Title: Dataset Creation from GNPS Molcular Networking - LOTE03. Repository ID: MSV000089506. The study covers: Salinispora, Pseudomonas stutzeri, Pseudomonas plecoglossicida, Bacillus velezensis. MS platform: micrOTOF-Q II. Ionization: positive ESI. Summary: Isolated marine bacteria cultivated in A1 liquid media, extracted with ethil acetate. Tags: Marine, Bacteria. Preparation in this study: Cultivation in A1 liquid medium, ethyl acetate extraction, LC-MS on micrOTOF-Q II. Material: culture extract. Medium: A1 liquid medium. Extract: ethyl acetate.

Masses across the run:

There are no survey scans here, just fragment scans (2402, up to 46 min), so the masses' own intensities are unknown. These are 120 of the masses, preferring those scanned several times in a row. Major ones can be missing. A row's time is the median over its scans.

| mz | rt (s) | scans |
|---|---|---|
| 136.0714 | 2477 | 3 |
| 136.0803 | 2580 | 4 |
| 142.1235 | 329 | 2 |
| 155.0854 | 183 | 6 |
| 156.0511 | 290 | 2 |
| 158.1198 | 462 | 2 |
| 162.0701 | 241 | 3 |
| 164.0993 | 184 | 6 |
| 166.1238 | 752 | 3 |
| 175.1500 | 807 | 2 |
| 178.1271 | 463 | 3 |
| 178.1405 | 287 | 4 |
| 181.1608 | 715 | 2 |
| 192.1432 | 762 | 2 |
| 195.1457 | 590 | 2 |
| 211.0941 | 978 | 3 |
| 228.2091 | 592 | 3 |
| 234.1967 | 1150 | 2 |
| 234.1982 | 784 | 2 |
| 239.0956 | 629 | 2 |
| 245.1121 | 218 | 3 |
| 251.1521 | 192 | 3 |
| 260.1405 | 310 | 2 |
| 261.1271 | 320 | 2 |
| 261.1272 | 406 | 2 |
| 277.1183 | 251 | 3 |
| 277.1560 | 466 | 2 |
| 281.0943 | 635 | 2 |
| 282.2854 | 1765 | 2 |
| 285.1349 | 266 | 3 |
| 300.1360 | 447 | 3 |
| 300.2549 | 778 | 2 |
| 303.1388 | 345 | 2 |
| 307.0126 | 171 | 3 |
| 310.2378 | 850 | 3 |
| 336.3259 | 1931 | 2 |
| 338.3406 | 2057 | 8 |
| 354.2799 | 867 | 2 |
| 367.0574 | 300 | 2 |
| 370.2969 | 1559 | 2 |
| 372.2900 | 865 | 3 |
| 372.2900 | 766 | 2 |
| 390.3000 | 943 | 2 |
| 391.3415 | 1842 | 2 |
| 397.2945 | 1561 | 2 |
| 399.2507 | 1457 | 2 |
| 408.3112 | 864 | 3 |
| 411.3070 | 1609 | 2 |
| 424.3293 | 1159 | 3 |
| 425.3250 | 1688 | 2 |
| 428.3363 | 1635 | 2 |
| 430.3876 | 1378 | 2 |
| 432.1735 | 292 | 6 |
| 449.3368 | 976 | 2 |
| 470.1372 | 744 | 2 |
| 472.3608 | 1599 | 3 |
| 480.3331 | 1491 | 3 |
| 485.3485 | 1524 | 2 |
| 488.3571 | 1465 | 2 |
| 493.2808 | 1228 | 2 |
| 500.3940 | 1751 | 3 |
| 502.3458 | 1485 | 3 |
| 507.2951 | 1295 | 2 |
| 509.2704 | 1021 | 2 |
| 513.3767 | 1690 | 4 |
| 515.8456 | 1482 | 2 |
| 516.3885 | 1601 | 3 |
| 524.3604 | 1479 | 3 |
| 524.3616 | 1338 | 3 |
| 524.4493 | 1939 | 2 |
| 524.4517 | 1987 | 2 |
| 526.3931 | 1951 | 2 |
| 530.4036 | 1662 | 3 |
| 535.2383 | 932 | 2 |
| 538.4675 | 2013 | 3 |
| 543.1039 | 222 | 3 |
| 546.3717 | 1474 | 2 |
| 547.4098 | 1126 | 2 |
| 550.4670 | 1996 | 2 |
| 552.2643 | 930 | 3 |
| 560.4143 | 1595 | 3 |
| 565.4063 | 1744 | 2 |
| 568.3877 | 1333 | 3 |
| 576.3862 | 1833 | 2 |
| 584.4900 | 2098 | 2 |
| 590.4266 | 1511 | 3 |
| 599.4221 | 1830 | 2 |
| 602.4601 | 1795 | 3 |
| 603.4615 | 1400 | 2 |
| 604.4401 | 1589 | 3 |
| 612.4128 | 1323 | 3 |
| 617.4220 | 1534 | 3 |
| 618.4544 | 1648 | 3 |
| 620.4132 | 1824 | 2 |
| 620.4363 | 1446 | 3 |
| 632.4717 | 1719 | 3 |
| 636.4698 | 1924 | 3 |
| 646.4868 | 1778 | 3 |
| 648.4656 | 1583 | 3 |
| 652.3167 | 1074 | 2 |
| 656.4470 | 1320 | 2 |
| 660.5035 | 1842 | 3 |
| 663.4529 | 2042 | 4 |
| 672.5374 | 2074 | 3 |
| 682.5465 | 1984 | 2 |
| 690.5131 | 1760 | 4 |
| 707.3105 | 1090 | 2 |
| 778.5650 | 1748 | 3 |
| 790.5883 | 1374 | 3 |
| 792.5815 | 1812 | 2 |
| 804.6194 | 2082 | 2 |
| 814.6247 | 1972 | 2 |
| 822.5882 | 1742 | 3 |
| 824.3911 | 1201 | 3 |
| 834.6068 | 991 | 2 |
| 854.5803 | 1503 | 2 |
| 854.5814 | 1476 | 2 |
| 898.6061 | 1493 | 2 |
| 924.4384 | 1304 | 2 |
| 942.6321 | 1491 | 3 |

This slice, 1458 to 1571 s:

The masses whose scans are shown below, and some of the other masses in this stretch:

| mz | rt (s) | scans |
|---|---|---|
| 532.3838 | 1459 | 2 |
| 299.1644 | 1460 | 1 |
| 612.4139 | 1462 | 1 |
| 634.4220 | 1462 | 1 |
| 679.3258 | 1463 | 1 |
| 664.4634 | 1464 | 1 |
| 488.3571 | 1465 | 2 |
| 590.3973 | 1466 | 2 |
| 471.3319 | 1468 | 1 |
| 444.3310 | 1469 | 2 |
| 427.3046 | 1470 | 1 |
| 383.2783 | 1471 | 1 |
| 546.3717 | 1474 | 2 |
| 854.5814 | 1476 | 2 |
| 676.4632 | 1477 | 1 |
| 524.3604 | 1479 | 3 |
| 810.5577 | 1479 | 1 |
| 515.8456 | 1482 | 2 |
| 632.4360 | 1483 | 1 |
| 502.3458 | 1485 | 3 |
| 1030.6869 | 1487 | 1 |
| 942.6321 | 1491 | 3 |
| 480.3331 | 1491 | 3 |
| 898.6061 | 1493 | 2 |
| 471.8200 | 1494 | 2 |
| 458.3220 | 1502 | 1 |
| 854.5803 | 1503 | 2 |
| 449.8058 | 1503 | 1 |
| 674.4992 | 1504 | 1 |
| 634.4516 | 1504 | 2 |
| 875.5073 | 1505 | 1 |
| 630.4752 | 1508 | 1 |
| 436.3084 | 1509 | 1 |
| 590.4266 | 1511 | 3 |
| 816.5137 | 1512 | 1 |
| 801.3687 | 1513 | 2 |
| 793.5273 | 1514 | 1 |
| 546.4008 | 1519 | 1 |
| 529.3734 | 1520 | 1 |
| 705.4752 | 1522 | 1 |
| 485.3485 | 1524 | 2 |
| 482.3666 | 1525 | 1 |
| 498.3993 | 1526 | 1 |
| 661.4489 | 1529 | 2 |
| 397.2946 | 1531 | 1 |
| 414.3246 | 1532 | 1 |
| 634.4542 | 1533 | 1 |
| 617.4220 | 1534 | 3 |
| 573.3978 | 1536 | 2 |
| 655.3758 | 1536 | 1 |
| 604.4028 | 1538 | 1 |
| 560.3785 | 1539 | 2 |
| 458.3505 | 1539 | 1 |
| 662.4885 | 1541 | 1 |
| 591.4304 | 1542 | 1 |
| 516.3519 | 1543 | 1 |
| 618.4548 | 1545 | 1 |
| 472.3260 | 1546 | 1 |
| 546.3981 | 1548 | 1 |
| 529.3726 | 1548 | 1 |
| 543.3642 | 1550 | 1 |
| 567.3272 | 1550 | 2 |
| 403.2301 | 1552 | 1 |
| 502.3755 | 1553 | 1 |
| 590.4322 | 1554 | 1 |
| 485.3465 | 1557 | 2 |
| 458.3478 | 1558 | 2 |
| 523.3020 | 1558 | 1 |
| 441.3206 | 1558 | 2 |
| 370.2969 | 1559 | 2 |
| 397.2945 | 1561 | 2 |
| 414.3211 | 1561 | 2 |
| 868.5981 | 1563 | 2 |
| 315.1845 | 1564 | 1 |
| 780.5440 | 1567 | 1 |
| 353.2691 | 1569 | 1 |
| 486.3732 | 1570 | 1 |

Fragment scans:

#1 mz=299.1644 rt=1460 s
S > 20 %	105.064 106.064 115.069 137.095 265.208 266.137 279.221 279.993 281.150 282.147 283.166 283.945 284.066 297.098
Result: Composition C12H28O6P+; not identified further. Possibly formed in the source.

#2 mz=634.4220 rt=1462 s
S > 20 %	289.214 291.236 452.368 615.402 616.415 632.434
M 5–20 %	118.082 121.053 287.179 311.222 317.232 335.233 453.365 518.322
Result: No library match. Formula: undetermined. Neutral losses: H2O to 616.415.

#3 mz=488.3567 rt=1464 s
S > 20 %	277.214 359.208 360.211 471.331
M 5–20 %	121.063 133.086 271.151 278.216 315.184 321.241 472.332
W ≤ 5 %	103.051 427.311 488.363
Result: [M+NH4]+ of C26H46O7, probably CC(C)(C)CC(C)(C)c1ccc(OCCOCCOCCOCCOCCOCCO)cc1. Confidence 0.72. Class: Benzene and substituted derivatives.
Possible structures for C26H46O7 [M+NH4]+ (probability): CC(C)(C)CC(C)(C)c1ccc(OCCOCCOCCOCCOCCOCCO)cc1: 0.72 | not listed: 0.28
Fragment ions: 315.184 C16H27O6+ | 359.208 C18H31O7+ from *c1ccc(OCCOCCOCCOCCOCCOCCO)cc1 | 471.331 C26H47O7+ | 488.363 C26H50NO7+ precursor

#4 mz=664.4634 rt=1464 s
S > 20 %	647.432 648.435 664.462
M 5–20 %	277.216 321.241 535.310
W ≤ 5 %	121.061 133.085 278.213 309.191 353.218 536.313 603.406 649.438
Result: Composition C34H66NO11+; not identified further. Confidence 0.97.
Fragment ions: 133.085 C6H13O3+ | 277.216 C18H29O2+ | 278.213 C17H28NO2+ | 309.191 C14H29O7+ | 321.241 C20H33O3+ | 353.218 C16H33O8+ | 535.310 C26H47O11+ | 603.406 C32H59O10+ | 647.432 C34H63O11+ | 664.462 C34H66NO11+ precursor

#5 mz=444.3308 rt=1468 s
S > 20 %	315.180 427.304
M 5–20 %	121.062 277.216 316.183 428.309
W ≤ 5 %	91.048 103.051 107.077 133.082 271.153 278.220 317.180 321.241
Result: [M+NH4]+ of C24H42O6, probably CC(C)(C)CC(C)(C)c1ccc(OCCOCCOCCOCCOCCO)cc1. Confidence 0.74.
Possible structures for C24H42O6 [M+NH4]+ (probability): CC(C)(C)CC(C)(C)c1ccc(OCCOCCOCCOCCOCCO)cc1: 0.74 | not listed: 0.26
Fragment ions: 315.180 C16H27O6+ from *c1ccc(OCCOCCOCCOCCOCCO)cc1 | 427.304 C24H43O6+

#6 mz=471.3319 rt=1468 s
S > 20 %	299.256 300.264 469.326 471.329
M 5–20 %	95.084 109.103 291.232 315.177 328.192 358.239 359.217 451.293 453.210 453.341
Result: Elutes with scan 3, and together they fit one molecule, C26H46O7, as [M+NH4]+ there and [M+H]+ here. The ion is then C26H47O7+.
Fragment ions: 109.103 C8H13+ | 291.232 C19H31O2+ | 299.256 C18H35O3+ | 315.177 C16H27O6+

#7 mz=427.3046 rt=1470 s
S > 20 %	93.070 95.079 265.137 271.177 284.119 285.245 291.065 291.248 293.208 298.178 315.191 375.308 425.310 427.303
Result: Elutes with scan 5, and together they fit one molecule, C24H42O6, as [M+NH4]+ there and [M+H]+ here. The ion is then C24H43O6+.

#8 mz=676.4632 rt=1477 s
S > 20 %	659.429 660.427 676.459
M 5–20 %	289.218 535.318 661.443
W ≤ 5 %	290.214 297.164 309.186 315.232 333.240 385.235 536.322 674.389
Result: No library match. Formula candidates: C35H66NO11+, score 0.18. Neutral losses: NH3 to 659.429.

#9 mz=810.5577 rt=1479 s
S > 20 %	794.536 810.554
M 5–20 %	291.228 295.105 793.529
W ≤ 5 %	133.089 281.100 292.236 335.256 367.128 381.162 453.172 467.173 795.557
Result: Ion formula probably C41H80NO14+. A better scan would help confirm this. Confidence 0.82.
Fragment ions: 281.100 C14H17O6+ | 295.105 C11H19O9+ | 335.256 C21H35O3+ | 793.529 C41H77O14+ | 794.536 C40H76NO14+ | 810.554 C41H80NO14+ precursor

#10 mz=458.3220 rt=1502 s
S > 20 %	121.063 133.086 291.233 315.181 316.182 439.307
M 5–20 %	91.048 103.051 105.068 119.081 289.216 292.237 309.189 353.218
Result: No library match. Formula candidates: C23H44N3O6+, score 0.32.

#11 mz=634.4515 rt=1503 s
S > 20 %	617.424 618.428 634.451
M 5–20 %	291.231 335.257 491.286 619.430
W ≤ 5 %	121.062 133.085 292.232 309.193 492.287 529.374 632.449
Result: Composition C33H64NO10+; not identified further. Confidence 0.91.
Fragment ions: 291.231 C19H31O2+ | 309.193 C14H29O7+ | 335.257 C21H35O3+ | 491.286 C24H43O10+ | 617.424 C33H61O10+ | 634.451 C33H64NO10+ precursor

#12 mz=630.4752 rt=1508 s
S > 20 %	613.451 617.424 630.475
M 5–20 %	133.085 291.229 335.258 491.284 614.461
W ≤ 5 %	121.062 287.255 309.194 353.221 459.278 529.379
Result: Ion formula probably C31H68NO11+. A better scan would help confirm this. Some main peaks are unassigned, so the spectrum may be mixed.

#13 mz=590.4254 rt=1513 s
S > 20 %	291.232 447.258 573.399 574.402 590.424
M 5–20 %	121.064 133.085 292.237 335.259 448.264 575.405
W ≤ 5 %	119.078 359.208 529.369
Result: Ion formula probably C31H60NO9+. Confidence 0.57.
Fragment ions: 121.064 C8H9O+ | 291.232 C19H31O2+ | 359.208 C18H31O7+ | 447.258 C22H39O9+ | 529.369 C29H53O8+ | 573.399 C31H57O9+ | 590.424 C31H60NO9+ precursor

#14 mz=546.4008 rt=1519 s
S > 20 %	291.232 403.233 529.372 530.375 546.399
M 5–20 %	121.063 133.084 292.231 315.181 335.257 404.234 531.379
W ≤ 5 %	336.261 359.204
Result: Ion C29H56NO8+, likely [M+NH4]+ of C29H52O8; structure open. Confidence 0.89.
Possible structures for C29H52O8 [M+NH4]+ (probability): CCCCCCC(C)(C)c1ccc(OCCOCCOCCOCCOCCOCCOCCO)cc1: 0.08 | CCCCCCCCCc1ccc(OCCOCCOCCOCCOCCOCCOCCO)cc1: 0.05 | not listed: 0.87
Fragment ions: 291.232 C19H31O2+ | 315.181 C16H27O6+ | 359.204 C18H31O7+ | 403.233 C20H35O8+ | 529.372 C29H53O8+ | 546.399 C29H56NO8+ precursor

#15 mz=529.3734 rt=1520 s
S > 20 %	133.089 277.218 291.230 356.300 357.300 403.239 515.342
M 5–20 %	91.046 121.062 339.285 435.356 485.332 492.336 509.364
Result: Comes out with scan 14, and together they fit one molecule, C29H52O8, as [M+NH4]+ there and [M+H]+ here. The ion is then C29H53O8+.

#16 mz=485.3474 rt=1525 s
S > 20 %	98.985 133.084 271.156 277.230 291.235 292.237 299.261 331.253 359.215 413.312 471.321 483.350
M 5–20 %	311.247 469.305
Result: Ion formula probably C27H49O7+. Another ion of the same compound would help confirm this. Some main peaks are unassigned, so the spectrum may be mixed.

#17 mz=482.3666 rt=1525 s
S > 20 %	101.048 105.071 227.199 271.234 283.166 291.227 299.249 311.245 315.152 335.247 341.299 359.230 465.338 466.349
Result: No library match. Formula: undetermined. Neutral losses: NH3 to 465.338.

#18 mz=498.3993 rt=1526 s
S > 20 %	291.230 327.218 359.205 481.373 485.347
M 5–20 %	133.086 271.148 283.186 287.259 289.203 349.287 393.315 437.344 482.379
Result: Ion formula probably C25H56NO8+. A better scan would help confirm this. Some main peaks are unassigned, so the spectrum may be mixed.

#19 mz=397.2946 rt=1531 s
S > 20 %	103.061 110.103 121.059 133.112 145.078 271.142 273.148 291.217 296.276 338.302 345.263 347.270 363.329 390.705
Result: Composition C23H41O5+; not identified further. Another ion of the same compound would help confirm this. Some main peaks are unassigned, so the spectrum may be mixed.

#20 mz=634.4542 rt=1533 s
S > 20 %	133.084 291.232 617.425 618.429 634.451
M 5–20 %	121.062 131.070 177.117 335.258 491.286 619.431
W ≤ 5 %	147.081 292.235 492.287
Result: Composition C33H64NO10+; not identified further. Confidence 0.91.
Fragment ions: 131.070 C6H11O3+ | 147.081 C10H11O+ | 291.232 C19H31O2+ | 335.258 C21H35O3+ | 491.286 C24H43O10+ | 617.425 C33H61O10+ | 634.451 C33H64NO10+ precursor

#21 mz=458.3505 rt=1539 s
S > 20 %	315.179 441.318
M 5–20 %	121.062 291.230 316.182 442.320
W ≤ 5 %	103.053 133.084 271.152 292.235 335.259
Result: Ion C25H48NO6+, likely [M+NH4]+ of C25H44O6; structure open. Confidence 0.93.
Possible structures for C25H44O6 [M+NH4]+ (probability): CCCCCCC(C)(C)c1ccc(OCCOCCOCCOCCOCCO)cc1: 0.26 | CCCCCCCCCc1ccc(OCCOCCOCCOCCOCCO)cc1: 0.11 | CCCCCC(C)(CC)c1ccc(OCCOCCOCCOCCOCCO)cc1: 0.04 | not listed: 0.59
Fragment ions: 315.179 C16H27O6+ | 441.318 C25H45O6+

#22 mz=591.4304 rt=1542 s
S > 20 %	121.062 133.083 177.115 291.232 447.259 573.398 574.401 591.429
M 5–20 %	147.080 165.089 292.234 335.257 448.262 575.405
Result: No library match. Formula candidates: C29H59N4O8+, score 0.09. Neutral losses: NH3 to 574.401.

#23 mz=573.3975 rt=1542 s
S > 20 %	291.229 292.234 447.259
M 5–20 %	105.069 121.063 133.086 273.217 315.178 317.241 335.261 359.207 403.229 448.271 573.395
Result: Ion formula probably C31H57O9+. Confidence 0.58.
Possible structures for C31H56O9 [M+H]+ (probability): CCCCCCCCCc1ccc(OCCOCCOCCOCCOCCOCCOCCOCCO)cc1: 0.19 | CCCCCCC(C)(C)c1ccc(OCCOCCOCCOCCOCCOCCOCCOCCO)cc1: 0.15 | CCCCCC(C)(CC)c1ccc(OCCOCCOCCOCCOCCOCCOCCOCCO)cc1: 0.06 | CCCCC(CCCC)c1ccc(OCCOCCOCCOCCOCCOCCOCCOCCO)cc1: 0.05 | not listed: 0.55
Fragment ions: 105.069 C8H9+ | 121.063 C8H9O+ | 291.229 C19H31O2+ | 335.261 C21H35O3+ | 359.207 C18H31O7+ | 403.229 C20H35O8+ | 447.259 C22H39O9+ | 573.395 C31H57O9+ precursor

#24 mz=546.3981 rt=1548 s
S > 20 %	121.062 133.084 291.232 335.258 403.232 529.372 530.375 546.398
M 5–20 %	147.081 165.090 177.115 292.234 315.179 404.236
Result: Composition C29H56NO8+; not identified further. Confidence 0.92.
Fragment ions: 147.081 C10H11O+ | 165.090 C10H13O2+ | 291.232 C19H31O2+ | 315.179 C16H27O6+ | 403.232 C20H35O8+ | 529.372 C29H53O8+ | 546.398 C29H56NO8+ precursor

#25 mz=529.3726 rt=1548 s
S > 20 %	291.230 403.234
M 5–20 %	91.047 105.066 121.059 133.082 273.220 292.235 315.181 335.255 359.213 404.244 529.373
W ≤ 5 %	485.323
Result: Ion formula probably C29H53O8+. Another ion of the same compound would help confirm this. Confidence 0.83.
Fragment ions: 273.220 C19H29O+ | 291.230 C19H31O2+ | 315.181 C16H27O6+ | 335.255 C21H35O3+ | 403.234 C20H35O8+ | 529.373 C29H53O8+ precursor

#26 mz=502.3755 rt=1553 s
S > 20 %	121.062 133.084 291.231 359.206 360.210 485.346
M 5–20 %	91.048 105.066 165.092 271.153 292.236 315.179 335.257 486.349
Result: Ion C27H52NO7+, likely [M+NH4]+ of C27H48O7; structure open. Some main peaks are unassigned, so the spectrum may be mixed.

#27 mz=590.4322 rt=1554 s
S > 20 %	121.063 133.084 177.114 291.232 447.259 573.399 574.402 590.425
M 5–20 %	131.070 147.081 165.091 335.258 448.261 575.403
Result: Ion formula probably C31H60NO9+. Confidence 0.57.
Fragment ions: 131.070 C6H11O3+ | 147.081 C10H11O+ | 165.091 C10H13O2+ | 291.232 C19H31O2+ | 447.259 C22H39O9+ | 573.399 C31H57O9+ | 590.425 C31H60NO9+ precursor

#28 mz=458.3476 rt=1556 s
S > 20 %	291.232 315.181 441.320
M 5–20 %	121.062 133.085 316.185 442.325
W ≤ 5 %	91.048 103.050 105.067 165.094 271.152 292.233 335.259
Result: Ion C25H48NO6+, likely [M+NH4]+ of C25H44O6; structure open. Confidence 0.93.
Possible structures for C25H44O6 [M+NH4]+ (probability): CCCCCCC(C)(C)c1ccc(OCCOCCOCCOCCOCCO)cc1: 0.26 | CCCCCCCCCc1ccc(OCCOCCOCCOCCOCCO)cc1: 0.11 | CCCCCC(C)(CC)c1ccc(OCCOCCOCCOCCOCCO)cc1: 0.04 | not listed: 0.59
Fragment ions: 315.181 C16H27O6+ | 441.320 C25H45O6+

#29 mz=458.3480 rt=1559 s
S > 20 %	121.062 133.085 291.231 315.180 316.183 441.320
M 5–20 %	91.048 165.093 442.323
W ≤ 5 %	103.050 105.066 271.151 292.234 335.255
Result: Ion C25H48NO6+, likely [M+NH4]+ of C25H44O6; structure open. Confidence 0.92.
Possible structures for C25H44O6 [M+NH4]+ (probability): CCCCCCC(C)(C)c1ccc(OCCOCCOCCOCCOCCO)cc1: 0.26 | CCCCCCCCCc1ccc(OCCOCCOCCOCCOCCO)cc1: 0.11 | CCCCCC(C)(CC)c1ccc(OCCOCCOCCOCCOCCO)cc1: 0.04 | not listed: 0.59
Fragment ions: 165.093 C10H13O2+ | 271.151 C14H23O5+ | 315.180 C16H27O6+ | 441.320 C25H45O6+

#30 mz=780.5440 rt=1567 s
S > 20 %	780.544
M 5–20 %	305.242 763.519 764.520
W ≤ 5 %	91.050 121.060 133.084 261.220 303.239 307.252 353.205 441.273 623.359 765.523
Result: Composition C40H78NO13+; not identified further. Confidence 0.96.
Fragment ions: 133.084 C6H13O3+ | 261.220 C18H29O+ | 441.273 C20H41O10+ | 623.359 C30H55O13+ | 763.519 C40H75O13+ | 764.520 C39H74NO13+ | 780.544 C40H78NO13+ precursor

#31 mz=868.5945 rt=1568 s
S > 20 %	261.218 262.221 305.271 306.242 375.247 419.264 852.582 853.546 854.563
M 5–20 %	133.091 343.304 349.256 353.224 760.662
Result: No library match. Formula: undetermined.

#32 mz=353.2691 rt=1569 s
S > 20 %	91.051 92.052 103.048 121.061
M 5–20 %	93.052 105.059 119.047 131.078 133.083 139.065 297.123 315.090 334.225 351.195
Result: Ion formula probably C21H37O4+. Another ion of the same compound would help confirm this. Some main peaks are unassigned, so the spectrum may be mixed.

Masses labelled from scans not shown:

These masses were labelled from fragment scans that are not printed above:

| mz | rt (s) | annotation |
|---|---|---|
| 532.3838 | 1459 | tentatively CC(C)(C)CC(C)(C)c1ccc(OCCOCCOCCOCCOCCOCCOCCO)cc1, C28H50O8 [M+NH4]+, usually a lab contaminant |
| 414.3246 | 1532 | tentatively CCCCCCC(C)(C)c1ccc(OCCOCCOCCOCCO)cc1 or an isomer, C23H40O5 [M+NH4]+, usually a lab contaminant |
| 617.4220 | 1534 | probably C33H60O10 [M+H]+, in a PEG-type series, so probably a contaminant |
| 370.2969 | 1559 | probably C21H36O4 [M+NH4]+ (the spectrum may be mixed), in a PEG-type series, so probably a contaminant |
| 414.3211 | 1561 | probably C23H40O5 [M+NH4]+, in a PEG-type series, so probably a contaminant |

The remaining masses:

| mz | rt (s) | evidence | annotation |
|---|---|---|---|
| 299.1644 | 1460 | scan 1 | probably C12H28O6P+ |
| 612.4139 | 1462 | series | probably an ethoxylated polymer, in a series 44.026 Da apart in neutral mass |
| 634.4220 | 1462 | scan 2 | not assigned |
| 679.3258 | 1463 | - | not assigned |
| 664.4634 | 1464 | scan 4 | C34H66NO11+, in a PEG-type series, so probably a contaminant |
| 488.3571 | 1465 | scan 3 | likely CC(C)(C)CC(C)(C)c1ccc(OCCOCCOCCOCCOCCOCCO)cc1, C26H46O7 [M+NH4]+, usually a lab contaminant |
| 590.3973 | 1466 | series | probably an ethoxylated polymer, in a series 44.026 Da apart in neutral mass |
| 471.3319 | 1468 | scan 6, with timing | probably [M+H]+ of the molecule that gives 488.3571 (C26H46O7), usually a lab contaminant |
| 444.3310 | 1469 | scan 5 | likely CC(C)(C)CC(C)(C)c1ccc(OCCOCCOCCOCCOCCO)cc1, C24H42O6 [M+NH4]+, usually a lab contaminant |
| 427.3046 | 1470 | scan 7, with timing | probably [M+H]+ of the molecule that gives 444.3310 (likely CC(C)(C)CC(C)(C)c1ccc(OCCOCCOCCOCCOCCO)cc1), usually a lab contaminant |
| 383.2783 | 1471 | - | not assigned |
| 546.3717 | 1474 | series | probably an ethoxylated polymer, in a series 44.026 Da apart in neutral mass |
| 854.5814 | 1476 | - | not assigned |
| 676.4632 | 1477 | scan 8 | not assigned |
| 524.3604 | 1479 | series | probably an ethoxylated polymer, in a series 44.026 Da apart in neutral mass |
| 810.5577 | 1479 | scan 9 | tentatively C41H80NO14+ |
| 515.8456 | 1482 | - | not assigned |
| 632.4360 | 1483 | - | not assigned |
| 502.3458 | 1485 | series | probably an ethoxylated polymer, in a series 44.026 Da apart in neutral mass |
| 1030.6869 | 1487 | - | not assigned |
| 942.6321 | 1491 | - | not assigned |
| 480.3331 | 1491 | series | probably an ethoxylated polymer, in a series 44.026 Da apart in neutral mass |
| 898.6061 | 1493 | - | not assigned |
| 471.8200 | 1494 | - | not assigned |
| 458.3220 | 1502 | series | probably an ethoxylated polymer, in a series 44.026 Da apart in neutral mass |
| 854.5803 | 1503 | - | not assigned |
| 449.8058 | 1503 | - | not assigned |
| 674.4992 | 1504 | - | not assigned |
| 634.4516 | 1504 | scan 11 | C33H64NO10+, in a PEG-type series, so probably a contaminant |
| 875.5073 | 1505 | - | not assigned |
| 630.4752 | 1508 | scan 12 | tentatively C31H68NO11+ (the spectrum may be mixed) |
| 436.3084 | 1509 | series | probably an ethoxylated polymer, in a series 44.026 Da apart in neutral mass |
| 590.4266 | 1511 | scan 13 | tentatively C31H60NO9+, in a PEG-type series, so probably a contaminant |
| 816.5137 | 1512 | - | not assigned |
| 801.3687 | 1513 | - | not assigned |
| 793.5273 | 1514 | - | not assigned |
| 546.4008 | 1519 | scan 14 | probably C29H52O8 [M+NH4]+, in a PEG-type series, so probably a contaminant |
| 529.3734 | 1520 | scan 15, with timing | probably [M+H]+ of the molecule that gives 546.4008 (C29H52O8), in a PEG-type series, so probably a contaminant |
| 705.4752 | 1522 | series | probably an ethoxylated polymer, in a series 44.026 Da apart in neutral mass |
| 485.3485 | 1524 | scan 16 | tentatively C27H49O7+ (the spectrum may be mixed), in a PEG-type series, so probably a contaminant |
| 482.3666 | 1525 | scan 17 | not assigned |
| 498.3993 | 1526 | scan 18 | tentatively C25H56NO8+ (the spectrum may be mixed) |
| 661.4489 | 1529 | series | probably an ethoxylated polymer, in a series 44.026 Da apart in neutral mass |
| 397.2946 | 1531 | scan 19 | probably C23H41O5+ (the spectrum may be mixed), in a PEG-type series, so probably a contaminant |
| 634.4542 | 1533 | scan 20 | C33H64NO10+, in a PEG-type series, so probably a contaminant |
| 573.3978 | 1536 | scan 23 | tentatively C31H57O9+, in a PEG-type series, so probably a contaminant |
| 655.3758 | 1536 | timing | probably [M+K]+ of the molecule that gives 617.4220 (C33H60O10), in a PEG-type series, so probably a contaminant |
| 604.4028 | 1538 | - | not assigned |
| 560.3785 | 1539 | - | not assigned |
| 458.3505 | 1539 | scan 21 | probably C25H44O6 [M+NH4]+, in a PEG-type series, so probably a contaminant |
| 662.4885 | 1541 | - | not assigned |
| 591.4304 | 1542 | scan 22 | not assigned |
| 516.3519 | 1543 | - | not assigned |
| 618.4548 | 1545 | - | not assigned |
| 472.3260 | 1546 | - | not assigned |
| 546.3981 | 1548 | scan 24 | C29H56NO8+ |
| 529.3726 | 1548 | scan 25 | tentatively C29H53O8+, in a PEG-type series, so probably a contaminant |
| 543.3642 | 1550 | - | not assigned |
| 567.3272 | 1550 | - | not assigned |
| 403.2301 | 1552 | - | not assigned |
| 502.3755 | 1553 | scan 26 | probably C27H48O7 [M+NH4]+ (the spectrum may be mixed), in a PEG-type series, so probably a contaminant |
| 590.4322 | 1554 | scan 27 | tentatively C31H60NO9+, in a PEG-type series, so probably a contaminant |
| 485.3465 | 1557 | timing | probably [M+H]+ of the molecule that gives 502.3755 (C27H48O7), in a PEG-type series, so probably a contaminant |
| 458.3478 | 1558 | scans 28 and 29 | probably C25H44O6 [M+NH4]+, in a PEG-type series, so probably a contaminant |
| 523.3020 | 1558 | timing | probably [M+K]+ of the molecule that gives 502.3755 (C27H48O7), in a PEG-type series, so probably a contaminant |
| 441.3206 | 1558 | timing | probably [M+H]+ of the molecule that gives 458.3478 (C25H44O6), in a PEG-type series, so probably a contaminant |
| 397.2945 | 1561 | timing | probably [M+H]+ of the molecule that gives 414.3211 (C23H40O5), in a PEG-type series, so probably a contaminant |
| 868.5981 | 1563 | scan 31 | not assigned |
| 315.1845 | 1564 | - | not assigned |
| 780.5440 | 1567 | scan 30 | C40H78NO13+ |
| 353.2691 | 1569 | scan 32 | tentatively C21H37O4+ (the spectrum may be mixed) |
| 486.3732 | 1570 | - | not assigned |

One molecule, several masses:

- At 1465 s, 2 masses probably come from one molecule, likely CC(C)(C)CC(C)(C)c1ccc(OCCOCCOCCOCCOCCOCCO)cc1 (C26H46O7), usually a lab contaminant: 488.3571 [M+NH4]+ and 471.3319 [M+H]+.
- At 1469 s, 2 masses probably come from one molecule, likely CC(C)(C)CC(C)(C)c1ccc(OCCOCCOCCOCCOCCO)cc1 (C24H42O6), usually a lab contaminant: 444.3310 [M+NH4]+ and 427.3046 [M+H]+.
- At 1519 s, 2 masses probably come from one molecule, C29H52O8, in a PEG-type series, so probably a contaminant: 546.4008 [M+NH4]+ and 529.3734 [M+H]+.
- At 1534 s, 2 masses probably come from one molecule, C33H60O10, in a PEG-type series, so probably a contaminant: 617.4220 [M+H]+ and 655.3758 [M+K]+.
- At 1553 s, 3 masses probably come from one molecule, C27H48O7, in a PEG-type series, so probably a contaminant: 502.3755 [M+NH4]+, 485.3465 [M+H]+ and 523.3020 [M+K]+.
- At 1558 s, 2 masses probably come from one molecule, C25H44O6, in a PEG-type series, so probably a contaminant: 458.3478 [M+NH4]+ and 441.3206 [M+H]+.
- At 1561 s, 2 masses probably come from one molecule, C23H40O5, in a PEG-type series, so probably a contaminant: 414.3211 [M+NH4]+ and 397.2945 [M+H]+.